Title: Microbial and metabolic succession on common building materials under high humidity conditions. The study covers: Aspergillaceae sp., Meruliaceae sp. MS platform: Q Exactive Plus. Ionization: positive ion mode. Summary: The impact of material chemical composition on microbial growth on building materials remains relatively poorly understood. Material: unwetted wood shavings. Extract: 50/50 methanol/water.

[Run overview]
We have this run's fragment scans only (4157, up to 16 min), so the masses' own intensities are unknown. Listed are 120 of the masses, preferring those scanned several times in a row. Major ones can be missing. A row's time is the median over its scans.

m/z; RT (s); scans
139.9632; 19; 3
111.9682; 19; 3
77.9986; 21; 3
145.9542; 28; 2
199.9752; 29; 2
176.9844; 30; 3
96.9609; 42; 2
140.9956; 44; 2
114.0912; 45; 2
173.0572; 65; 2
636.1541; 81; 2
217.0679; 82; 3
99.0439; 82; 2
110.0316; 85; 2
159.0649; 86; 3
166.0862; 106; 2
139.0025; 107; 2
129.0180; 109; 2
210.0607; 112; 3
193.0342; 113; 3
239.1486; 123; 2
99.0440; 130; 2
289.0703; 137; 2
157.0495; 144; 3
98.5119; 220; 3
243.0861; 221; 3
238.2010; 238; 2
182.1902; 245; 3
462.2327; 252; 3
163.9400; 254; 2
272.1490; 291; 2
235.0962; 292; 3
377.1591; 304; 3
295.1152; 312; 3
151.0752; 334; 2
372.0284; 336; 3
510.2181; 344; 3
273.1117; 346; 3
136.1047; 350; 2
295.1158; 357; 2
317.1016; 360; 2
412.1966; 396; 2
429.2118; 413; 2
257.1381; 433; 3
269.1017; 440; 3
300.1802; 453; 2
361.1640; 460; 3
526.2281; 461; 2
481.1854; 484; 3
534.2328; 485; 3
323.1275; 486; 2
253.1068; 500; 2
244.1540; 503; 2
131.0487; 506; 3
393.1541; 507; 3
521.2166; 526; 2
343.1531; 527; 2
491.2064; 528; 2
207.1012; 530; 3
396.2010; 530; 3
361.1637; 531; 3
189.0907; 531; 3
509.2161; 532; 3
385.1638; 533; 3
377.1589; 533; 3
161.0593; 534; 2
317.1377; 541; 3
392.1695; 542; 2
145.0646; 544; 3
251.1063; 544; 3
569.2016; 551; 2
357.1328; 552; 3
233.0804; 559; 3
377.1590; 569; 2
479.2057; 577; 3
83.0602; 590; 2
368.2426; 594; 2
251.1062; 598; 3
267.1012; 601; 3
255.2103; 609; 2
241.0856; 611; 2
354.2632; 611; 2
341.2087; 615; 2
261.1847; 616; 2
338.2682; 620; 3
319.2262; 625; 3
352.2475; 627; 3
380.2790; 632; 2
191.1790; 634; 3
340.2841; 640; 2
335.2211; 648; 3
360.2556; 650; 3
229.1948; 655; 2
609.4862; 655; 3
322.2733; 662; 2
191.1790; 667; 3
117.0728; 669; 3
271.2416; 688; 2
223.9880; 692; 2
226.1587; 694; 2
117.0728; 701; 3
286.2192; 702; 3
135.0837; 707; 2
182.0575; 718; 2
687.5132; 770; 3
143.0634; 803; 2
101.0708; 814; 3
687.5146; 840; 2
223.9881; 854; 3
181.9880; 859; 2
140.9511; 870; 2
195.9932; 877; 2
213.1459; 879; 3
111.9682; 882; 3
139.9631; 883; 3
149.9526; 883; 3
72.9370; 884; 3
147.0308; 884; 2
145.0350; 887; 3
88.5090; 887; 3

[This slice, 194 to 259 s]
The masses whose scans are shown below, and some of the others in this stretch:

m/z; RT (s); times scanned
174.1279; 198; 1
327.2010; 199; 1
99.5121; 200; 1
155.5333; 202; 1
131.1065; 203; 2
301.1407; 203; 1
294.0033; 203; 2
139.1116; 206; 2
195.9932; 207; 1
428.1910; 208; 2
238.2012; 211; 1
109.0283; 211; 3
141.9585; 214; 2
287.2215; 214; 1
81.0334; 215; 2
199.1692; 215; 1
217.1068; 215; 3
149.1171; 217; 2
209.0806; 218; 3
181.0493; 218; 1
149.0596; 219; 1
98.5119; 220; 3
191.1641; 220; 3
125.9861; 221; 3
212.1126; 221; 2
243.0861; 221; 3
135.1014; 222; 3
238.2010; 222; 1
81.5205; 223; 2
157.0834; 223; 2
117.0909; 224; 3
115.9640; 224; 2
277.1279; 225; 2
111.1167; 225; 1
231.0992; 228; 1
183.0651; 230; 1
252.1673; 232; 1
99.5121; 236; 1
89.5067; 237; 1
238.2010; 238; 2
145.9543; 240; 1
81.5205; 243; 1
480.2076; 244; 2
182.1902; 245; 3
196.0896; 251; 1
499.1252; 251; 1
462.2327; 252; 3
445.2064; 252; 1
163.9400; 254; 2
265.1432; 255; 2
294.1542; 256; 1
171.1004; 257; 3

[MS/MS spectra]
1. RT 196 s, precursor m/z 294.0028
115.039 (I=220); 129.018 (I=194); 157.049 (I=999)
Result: Small ions: 115.039 C5H7O3+. Candidate ion formulas, none certain: C7H10N3O6P2+ 0.09.

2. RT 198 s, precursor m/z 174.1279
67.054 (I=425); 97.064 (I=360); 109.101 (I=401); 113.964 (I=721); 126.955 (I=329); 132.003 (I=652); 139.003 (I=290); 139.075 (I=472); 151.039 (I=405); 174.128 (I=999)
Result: Tentative composition C12H16N+. A better scan would help confirm this. Some main peaks are unassigned, so the spectrum may be mixed.

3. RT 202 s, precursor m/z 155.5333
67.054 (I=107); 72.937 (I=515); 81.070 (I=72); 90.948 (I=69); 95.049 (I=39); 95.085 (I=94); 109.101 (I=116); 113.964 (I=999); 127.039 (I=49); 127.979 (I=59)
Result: Unassigned.

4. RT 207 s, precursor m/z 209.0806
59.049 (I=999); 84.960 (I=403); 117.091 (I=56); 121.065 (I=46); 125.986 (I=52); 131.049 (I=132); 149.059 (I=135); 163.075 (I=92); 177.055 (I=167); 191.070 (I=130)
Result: Composition C11H13O4+; not identified further.
Structure candidates for C11H12O4 [M+H]+, most likely first: 0.19 Sinapaldehyde, COc1cc(C=CC=O)cc(OC)c1O; 0.06 Methyl ferulate, COC(=O)C=Cc1ccc(O)c(OC)c1; 0.75 something else
Peak assignments: 191.070 = C11H11O3+; 177.055 = C10H9O3+; 163.075 = C10H11O2+; 149.059 = C9H9O2+; 131.049 = C9H7O+; 121.065 = C8H9O+; 59.049 = C3H7O+

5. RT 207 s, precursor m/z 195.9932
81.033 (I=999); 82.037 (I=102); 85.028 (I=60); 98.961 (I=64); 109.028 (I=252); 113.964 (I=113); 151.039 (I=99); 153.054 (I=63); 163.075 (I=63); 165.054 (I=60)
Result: No confident match or formula.

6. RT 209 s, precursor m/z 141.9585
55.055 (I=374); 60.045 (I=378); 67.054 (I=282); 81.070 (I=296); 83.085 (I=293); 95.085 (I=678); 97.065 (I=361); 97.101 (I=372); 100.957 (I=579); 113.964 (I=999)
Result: Reads as iron adduct ion (FeC3H4NO2+).

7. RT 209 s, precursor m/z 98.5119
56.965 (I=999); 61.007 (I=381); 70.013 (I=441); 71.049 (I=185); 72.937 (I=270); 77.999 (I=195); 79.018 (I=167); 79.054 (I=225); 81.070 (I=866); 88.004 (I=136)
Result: Unknown.

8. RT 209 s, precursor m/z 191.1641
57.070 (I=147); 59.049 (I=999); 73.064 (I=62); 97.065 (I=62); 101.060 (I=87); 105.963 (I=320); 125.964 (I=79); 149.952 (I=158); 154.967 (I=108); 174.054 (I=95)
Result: C10H23O3+; most likely C10H22O3 as [M+H]+. No structure assigned.
Structure candidates for C10H22O3 [M+H]+, most likely first: 0.18 1-(1-butoxypropan-2-yloxy)propan-2-ol, CCCCOCC(C)OCC(C)O; 0.05 2-(2-butoxypropoxy)propan-1-ol, CCCCOC(C)COC(C)CO; 0.77 something else
Peak assignments: 101.060 = C5H9O2+; 97.065 = C6H9O+; 73.064 = C4H9O+; 59.049 = C3H7O+; 57.070 = C4H9+

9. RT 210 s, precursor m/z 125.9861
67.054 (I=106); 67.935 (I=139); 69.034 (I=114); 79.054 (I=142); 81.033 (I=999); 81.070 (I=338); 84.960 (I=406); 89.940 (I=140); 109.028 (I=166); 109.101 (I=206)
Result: Unassigned.

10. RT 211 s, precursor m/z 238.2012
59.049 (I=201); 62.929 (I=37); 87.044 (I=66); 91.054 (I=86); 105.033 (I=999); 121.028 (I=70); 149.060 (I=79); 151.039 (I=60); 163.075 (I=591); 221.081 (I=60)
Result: No annotation.

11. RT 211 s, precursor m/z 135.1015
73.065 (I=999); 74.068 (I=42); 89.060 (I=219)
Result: Likely 2-(2-Ethoxyethoxy)ethanol, CCOCCOCCO (C6H14O3, [M+H]+).
Structure candidates for C6H14O3 [M+H]+, most likely first: 0.80 2-(2-Ethoxyethoxy)ethanol, CCOCCOCCO; 0.20 something else
Peak assignments: 89.060 = C4H9O2+; 73.065 = C4H9O+

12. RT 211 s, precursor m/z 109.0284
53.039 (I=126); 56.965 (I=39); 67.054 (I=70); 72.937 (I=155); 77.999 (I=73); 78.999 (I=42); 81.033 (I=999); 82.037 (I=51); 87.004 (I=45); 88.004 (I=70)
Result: Composition C6H5O2+; not identified further.
Structure candidates, most likely first: 0.09 5-Hydroxymethyl-2-furancarboxaldehyde, O=Cc1ccc(CO)o1 as [M+H-H2O]+; 0.04 pyrylium-3-carbaldehyde, O=Cc1ccc[o+]c1 as [M]+; 0.04 1,4-benzoquinone, O=C1C=CC(=O)C=C1 as [M+H]+; 0.04 4-oxohexa-2,5-dienoic acid, C=CC(=O)C=CC(=O)O as [M+H-H2O]+; 0.79 something else
Peak assignments: 81.033 = C5H5O+; 53.039 = C4H5+

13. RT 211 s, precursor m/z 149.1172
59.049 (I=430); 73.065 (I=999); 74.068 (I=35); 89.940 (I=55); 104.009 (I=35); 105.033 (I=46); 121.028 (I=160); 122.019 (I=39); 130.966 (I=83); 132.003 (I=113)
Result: C7H17O3+; most likely C7H16O3 as [M+H]+. No structure assigned.
Peak assignments: 73.065 = C4H9O+; 59.049 = C3H7O+

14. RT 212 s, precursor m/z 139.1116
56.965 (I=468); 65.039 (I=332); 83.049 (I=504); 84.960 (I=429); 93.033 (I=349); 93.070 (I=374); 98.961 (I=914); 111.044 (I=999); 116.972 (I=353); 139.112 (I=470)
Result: Composition C9H15O+; not identified further. Some main peaks are unassigned, so the spectrum may be mixed.

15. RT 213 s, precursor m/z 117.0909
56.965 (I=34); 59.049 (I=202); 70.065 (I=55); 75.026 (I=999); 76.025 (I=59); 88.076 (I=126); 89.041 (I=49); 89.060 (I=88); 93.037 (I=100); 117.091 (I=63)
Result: Composition C6H13O2+; not identified further. A better scan would help confirm this. Some main peaks are unassigned, so the spectrum may be mixed.

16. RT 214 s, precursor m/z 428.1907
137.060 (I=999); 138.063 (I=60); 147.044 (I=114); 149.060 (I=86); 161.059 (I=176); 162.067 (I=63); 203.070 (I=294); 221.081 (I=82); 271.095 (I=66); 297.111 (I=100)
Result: C20H30NO9+; most likely C20H26O9 as [M+NH4]+. No structure assigned.
Structure candidates for C20H26O9 [M+NH4]+, most likely first: 0.49 COc1cc(C(O)C(CO)Oc2ccc(C(O)C(O)CO)cc2OC)ccc1O; 0.51 something else
Peak assignments: 297.111 = C18H17O4+; 221.081 = C12H13O4+; 203.070 = C12H11O3+; 161.059 = C10H9O2+; 149.060 = C9H9O2+; 147.044 = C9H7O2+; 137.060 = C8H9O2+

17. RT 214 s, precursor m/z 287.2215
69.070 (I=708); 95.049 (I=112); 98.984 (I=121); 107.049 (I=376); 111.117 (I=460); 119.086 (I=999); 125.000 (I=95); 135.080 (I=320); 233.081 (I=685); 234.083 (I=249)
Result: Likely 2,2,4-Trimethyl-1,3-pentadienol diisobutyrate, CC(C)C(=O)OCC(C)(C)C(OC(=O)C(C)C)C(C)C (C16H30O4, [M+H]+).
Structure candidates for C16H30O4 [M+H]+, most likely first: 0.78 2,2,4-Trimethyl-1,3-pentadienol diisobutyrate, CC(C)C(=O)OCC(C)(C)C(OC(=O)C(C)C)C(C)C; 0.22 something else
Peak assignments: 135.080 = C9H11O+; 119.086 = C9H11+; 111.117 = C8H15+; 107.049 = C7H7O+; 95.049 = C6H7O+; 69.070 = C5H9+

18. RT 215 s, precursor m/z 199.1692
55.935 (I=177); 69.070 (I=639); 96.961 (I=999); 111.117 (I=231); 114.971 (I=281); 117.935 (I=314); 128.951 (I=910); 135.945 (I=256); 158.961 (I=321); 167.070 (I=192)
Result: C12H23O2+; most likely C12H22O2 as [M+H]+. No structure assigned. Some main peaks are unassigned, so the spectrum may be mixed.

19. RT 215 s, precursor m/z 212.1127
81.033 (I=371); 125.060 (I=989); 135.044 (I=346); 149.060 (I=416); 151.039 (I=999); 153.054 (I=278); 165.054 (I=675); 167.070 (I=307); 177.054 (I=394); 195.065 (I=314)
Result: Tentative composition C7H18NO6+. Some main peaks are unassigned, so the spectrum may be mixed.

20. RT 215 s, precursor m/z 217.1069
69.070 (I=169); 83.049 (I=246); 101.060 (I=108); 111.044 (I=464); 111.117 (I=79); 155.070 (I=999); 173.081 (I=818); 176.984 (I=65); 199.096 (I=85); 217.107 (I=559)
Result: Composition C10H17O5+; not identified further.
Peak assignments: 217.107 = C10H17O5+ (precursor); 199.096 = C10H15O4+; 173.081 = C8H13O4+; 155.070 = C8H11O3+; 111.117 = C8H15+; 111.044 = C6H7O2+; 101.060 = C5H9O2+; 83.049 = C5H7O+; 69.070 = C5H9+

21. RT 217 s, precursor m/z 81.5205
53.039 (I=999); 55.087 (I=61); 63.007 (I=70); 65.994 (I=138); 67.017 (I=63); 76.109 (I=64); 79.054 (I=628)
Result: Unknown.

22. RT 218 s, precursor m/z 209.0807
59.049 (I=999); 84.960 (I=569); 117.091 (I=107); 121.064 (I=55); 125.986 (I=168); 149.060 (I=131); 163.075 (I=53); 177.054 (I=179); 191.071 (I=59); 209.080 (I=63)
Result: Composition C11H13O4+; not identified further.
Structure candidates for C11H12O4 [M+H]+, most likely first: 0.19 Sinapaldehyde, COc1cc(C=CC=O)cc(OC)c1O; 0.06 Methyl ferulate, COC(=O)C=Cc1ccc(O)c(OC)c1; 0.75 something else
Peak assignments: 209.080 = C11H13O4+ (precursor); 191.071 = C11H11O3+; 177.054 = C10H9O3+; 163.075 = C10H11O2+; 149.060 = C9H9O2+; 121.064 = C8H9O+; 59.049 = C3H7O+

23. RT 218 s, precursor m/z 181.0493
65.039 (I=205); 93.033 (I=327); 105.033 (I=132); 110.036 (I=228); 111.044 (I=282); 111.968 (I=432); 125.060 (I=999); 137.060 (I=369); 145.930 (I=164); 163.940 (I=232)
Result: C9H9O4+; most likely C9H8O4 as [M+H]+. No structure assigned.
Peak assignments: 137.060 = C8H9O2+; 125.060 = C7H9O2+; 111.044 = C6H7O2+; 110.036 = C6H6O2+•; 105.033 = C7H5O+; 93.033 = C6H5O+; 65.039 = C5H5+

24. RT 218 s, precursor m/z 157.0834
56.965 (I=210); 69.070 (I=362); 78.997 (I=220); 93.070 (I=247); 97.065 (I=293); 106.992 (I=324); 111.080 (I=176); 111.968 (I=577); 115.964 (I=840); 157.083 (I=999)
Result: Composition C6H14NaO3+; not identified further. Another ion of the same compound would help confirm this. Some main peaks are unassigned, so the spectrum may be mixed.

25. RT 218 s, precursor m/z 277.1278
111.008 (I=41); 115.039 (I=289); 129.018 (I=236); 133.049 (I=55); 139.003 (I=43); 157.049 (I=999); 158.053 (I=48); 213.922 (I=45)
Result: Level 2: Triethyl citrate | C12H20O7 | [M+H]+ | CCOC(=O)CC(O)(CC(=O)OCC)C(=O)OCC.
Peak assignments: 157.049 = C7H9O4+; 133.049 = C5H9O4+; 129.018 = C5H5O4+; 115.039 = C5H7O3+; 111.008 = C5H3O3+

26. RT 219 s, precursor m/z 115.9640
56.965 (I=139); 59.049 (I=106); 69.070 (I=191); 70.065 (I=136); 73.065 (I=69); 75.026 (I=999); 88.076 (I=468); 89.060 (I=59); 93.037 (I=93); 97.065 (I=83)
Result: Not annotated.

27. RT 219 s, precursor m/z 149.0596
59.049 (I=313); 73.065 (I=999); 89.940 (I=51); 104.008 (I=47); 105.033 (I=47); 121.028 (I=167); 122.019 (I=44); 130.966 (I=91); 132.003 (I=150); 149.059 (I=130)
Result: Composition C9H9O2+; not identified further.

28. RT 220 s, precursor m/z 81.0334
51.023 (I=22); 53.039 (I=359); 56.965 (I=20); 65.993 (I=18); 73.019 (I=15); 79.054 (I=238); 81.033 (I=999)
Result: Composition C5H5O+; not identified further.
Peak assignments: 81.033 = C5H5O+ (precursor); 53.039 = C4H5+; 51.023 = C4H3+

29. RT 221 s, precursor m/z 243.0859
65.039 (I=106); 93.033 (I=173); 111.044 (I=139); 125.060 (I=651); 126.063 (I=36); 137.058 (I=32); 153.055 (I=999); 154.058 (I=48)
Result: C11H15O6+; most likely C11H14O6 as [M+H]+. No structure assigned.
Structure candidates for C11H14O6 [M+H]+, most likely first: 0.10 COc1cc(C=O)ccc1OC(O)C(O)CO (in silico); 0.04 C=CC(=O)OC1C=C(C(=O)OC)CC(O)C1O; 0.04 Phyllostin, COC(=O)C1=CC(O)C2OC(=O)C(C)OC2C1; 0.82 something else
Peak assignments: 153.055 = C8H9O3+; 125.060 = C7H9O2+; 111.044 = C6H7O2+; 93.033 = C6H5O+; 65.039 = C5H5+

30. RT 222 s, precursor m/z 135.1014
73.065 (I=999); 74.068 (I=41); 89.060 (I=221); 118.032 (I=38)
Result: Composition C6H15O3+; not identified further.
Peak assignments: 89.060 = C4H9O2+; 73.065 = C4H9O+

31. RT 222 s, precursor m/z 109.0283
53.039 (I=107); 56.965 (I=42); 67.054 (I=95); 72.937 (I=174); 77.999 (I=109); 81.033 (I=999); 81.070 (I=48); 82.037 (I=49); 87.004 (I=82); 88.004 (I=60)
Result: Composition C6H5O2+; not identified further.
Structure candidates, most likely first: 0.09 5-Hydroxymethyl-2-furancarboxaldehyde, O=Cc1ccc(CO)o1 as [M+H-H2O]+; 0.04 pyrylium-3-carbaldehyde, O=Cc1ccc[o+]c1 as [M]+; 0.04 1,4-benzoquinone, O=C1C=CC(=O)C=C1 as [M+H]+; 0.04 4-oxohexa-2,5-dienoic acid, C=CC(=O)C=CC(=O)O as [M+H-H2O]+; 0.79 something else
Peak assignments: 81.033 = C5H5O+; 53.039 = C4H5+

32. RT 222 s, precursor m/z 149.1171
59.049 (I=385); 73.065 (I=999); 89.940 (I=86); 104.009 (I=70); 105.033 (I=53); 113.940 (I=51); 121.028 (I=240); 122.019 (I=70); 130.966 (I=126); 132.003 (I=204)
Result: C7H17O3+; most likely C7H16O3 as [M+H]+. No structure assigned. Likely class: Organooxygen compounds.
Peak assignments: 73.065 = C4H9O+; 59.049 = C3H7O+

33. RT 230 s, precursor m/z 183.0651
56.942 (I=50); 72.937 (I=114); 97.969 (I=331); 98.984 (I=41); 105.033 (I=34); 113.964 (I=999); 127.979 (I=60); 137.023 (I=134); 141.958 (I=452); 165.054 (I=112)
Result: C9H11O4+; most likely C9H10O4 as [M+H]+. No structure assigned. Some main peaks are unassigned, so the spectrum may be mixed.

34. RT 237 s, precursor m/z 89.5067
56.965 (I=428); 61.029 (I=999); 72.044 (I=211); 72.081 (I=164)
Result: No confident match or formula.

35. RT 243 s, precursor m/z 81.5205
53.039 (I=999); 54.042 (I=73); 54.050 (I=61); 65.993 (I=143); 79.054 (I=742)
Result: No annotation.

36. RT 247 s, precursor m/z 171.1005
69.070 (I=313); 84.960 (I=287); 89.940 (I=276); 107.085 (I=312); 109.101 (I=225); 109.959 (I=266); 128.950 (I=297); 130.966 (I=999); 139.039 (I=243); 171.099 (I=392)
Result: Neutral losses: CH2O2 + H2O to 107.085. Small ions: 109.101 C8H13+, 107.085 C8H11+, 69.070 C5H9+.

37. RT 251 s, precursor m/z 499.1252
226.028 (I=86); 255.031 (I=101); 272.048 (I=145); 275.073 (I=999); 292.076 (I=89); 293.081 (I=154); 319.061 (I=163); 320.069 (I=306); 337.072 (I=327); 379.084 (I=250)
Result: Neutral losses: C6H10O5 to 337.072, C6H12O6 to 319.061.

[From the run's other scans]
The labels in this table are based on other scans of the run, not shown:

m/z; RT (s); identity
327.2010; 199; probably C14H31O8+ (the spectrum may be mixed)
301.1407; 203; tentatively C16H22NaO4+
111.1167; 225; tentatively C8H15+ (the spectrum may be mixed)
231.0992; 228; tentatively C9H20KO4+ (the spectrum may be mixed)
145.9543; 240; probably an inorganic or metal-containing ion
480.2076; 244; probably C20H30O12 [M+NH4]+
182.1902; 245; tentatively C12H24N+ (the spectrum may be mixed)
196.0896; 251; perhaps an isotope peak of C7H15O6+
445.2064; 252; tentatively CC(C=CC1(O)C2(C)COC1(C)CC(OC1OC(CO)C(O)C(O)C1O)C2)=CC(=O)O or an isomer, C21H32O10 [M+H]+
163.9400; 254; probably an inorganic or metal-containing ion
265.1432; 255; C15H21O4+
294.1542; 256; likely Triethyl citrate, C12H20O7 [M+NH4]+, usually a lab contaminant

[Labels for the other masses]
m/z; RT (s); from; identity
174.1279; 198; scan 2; tentatively C12H16N+ (the spectrum may be mixed)
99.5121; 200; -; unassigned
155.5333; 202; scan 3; unassigned
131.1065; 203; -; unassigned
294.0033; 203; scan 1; unassigned
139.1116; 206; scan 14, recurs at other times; probably C9H15O+ (the spectrum may be mixed) (perhaps background, or a peak's tail)
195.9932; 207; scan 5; unassigned
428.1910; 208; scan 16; probably C20H26O9 [M+NH4]+
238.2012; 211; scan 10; unassigned
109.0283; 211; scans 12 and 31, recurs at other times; C6H5O2+ (perhaps background, or a peak's tail)
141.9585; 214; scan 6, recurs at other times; probably an iron adduct ion (perhaps background, or a peak's tail)
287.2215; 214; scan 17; likely 2,2,4-Trimethyl-1,3-pentadienol diisobutyrate, C16H30O4 [M+H]+, usually a lab contaminant
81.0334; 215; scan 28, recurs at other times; C5H5O+ (perhaps background, or a peak's tail)
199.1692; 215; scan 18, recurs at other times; probably C12H22O2 [M+H]+ (the spectrum may be mixed) (perhaps background, or a peak's tail)
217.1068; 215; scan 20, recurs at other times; C10H17O5+ (perhaps background, or a peak's tail)
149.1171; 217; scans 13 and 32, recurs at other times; probably C7H16O3 [M+H]+ (perhaps background, or a peak's tail)
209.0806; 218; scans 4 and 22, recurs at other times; C11H13O4+ (perhaps background, or a peak's tail)
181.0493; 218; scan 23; probably C9H8O4 [M+H]+
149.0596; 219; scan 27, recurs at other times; probably C9H9O2+ (perhaps background, or a peak's tail)
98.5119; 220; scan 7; unassigned
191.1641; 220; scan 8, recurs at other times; probably C10H22O3 [M+H]+ (perhaps background, or a peak's tail)
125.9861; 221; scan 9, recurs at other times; unassigned (perhaps background, or a peak's tail)
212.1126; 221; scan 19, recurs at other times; tentatively C7H18NO6+ (the spectrum may be mixed) (perhaps background, or a peak's tail)
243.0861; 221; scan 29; probably C11H14O6 [M+H]+
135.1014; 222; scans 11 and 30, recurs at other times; likely 2-(2-Ethoxyethoxy)ethanol, C6H14O3 [M+H]+, usually a lab contaminant (perhaps background, or a peak's tail)
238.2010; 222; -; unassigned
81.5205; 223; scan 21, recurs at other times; unassigned (perhaps background, or a peak's tail)
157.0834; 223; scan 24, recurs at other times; probably C6H14NaO3+ (the spectrum may be mixed) (perhaps background, or a peak's tail)
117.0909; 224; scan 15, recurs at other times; probably C6H13O2+ (the spectrum may be mixed) (perhaps background, or a peak's tail)
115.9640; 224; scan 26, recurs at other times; unassigned (perhaps background, or a peak's tail)
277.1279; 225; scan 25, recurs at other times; putatively Triethyl citrate, C12H20O7 [M+H]+, usually a lab contaminant (perhaps background, or a peak's tail)
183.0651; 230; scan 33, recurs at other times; probably C9H10O4 [M+H]+ (the spectrum may be mixed) (perhaps background, or a peak's tail)
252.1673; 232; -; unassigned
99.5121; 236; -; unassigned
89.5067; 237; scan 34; unassigned
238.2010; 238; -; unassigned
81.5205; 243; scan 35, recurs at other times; unassigned (perhaps background, or a peak's tail)
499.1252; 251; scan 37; unassigned
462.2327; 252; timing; probably [M+NH4]+ of the molecule that gives 445.2064 (C21H32O10)
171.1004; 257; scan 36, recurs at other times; unassigned (perhaps background, or a peak's tail)

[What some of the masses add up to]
- At 252 s, 2 masses probably come from one molecule, tentatively CC(C=CC1(O)C2(C)COC1(C)CC(OC1OC(CO)C(O)C(O)C1O)C2)=CC(=O)O or an isomer (C21H32O10): 445.2064 [M+H]+ and 462.2327 [M+NH4]+.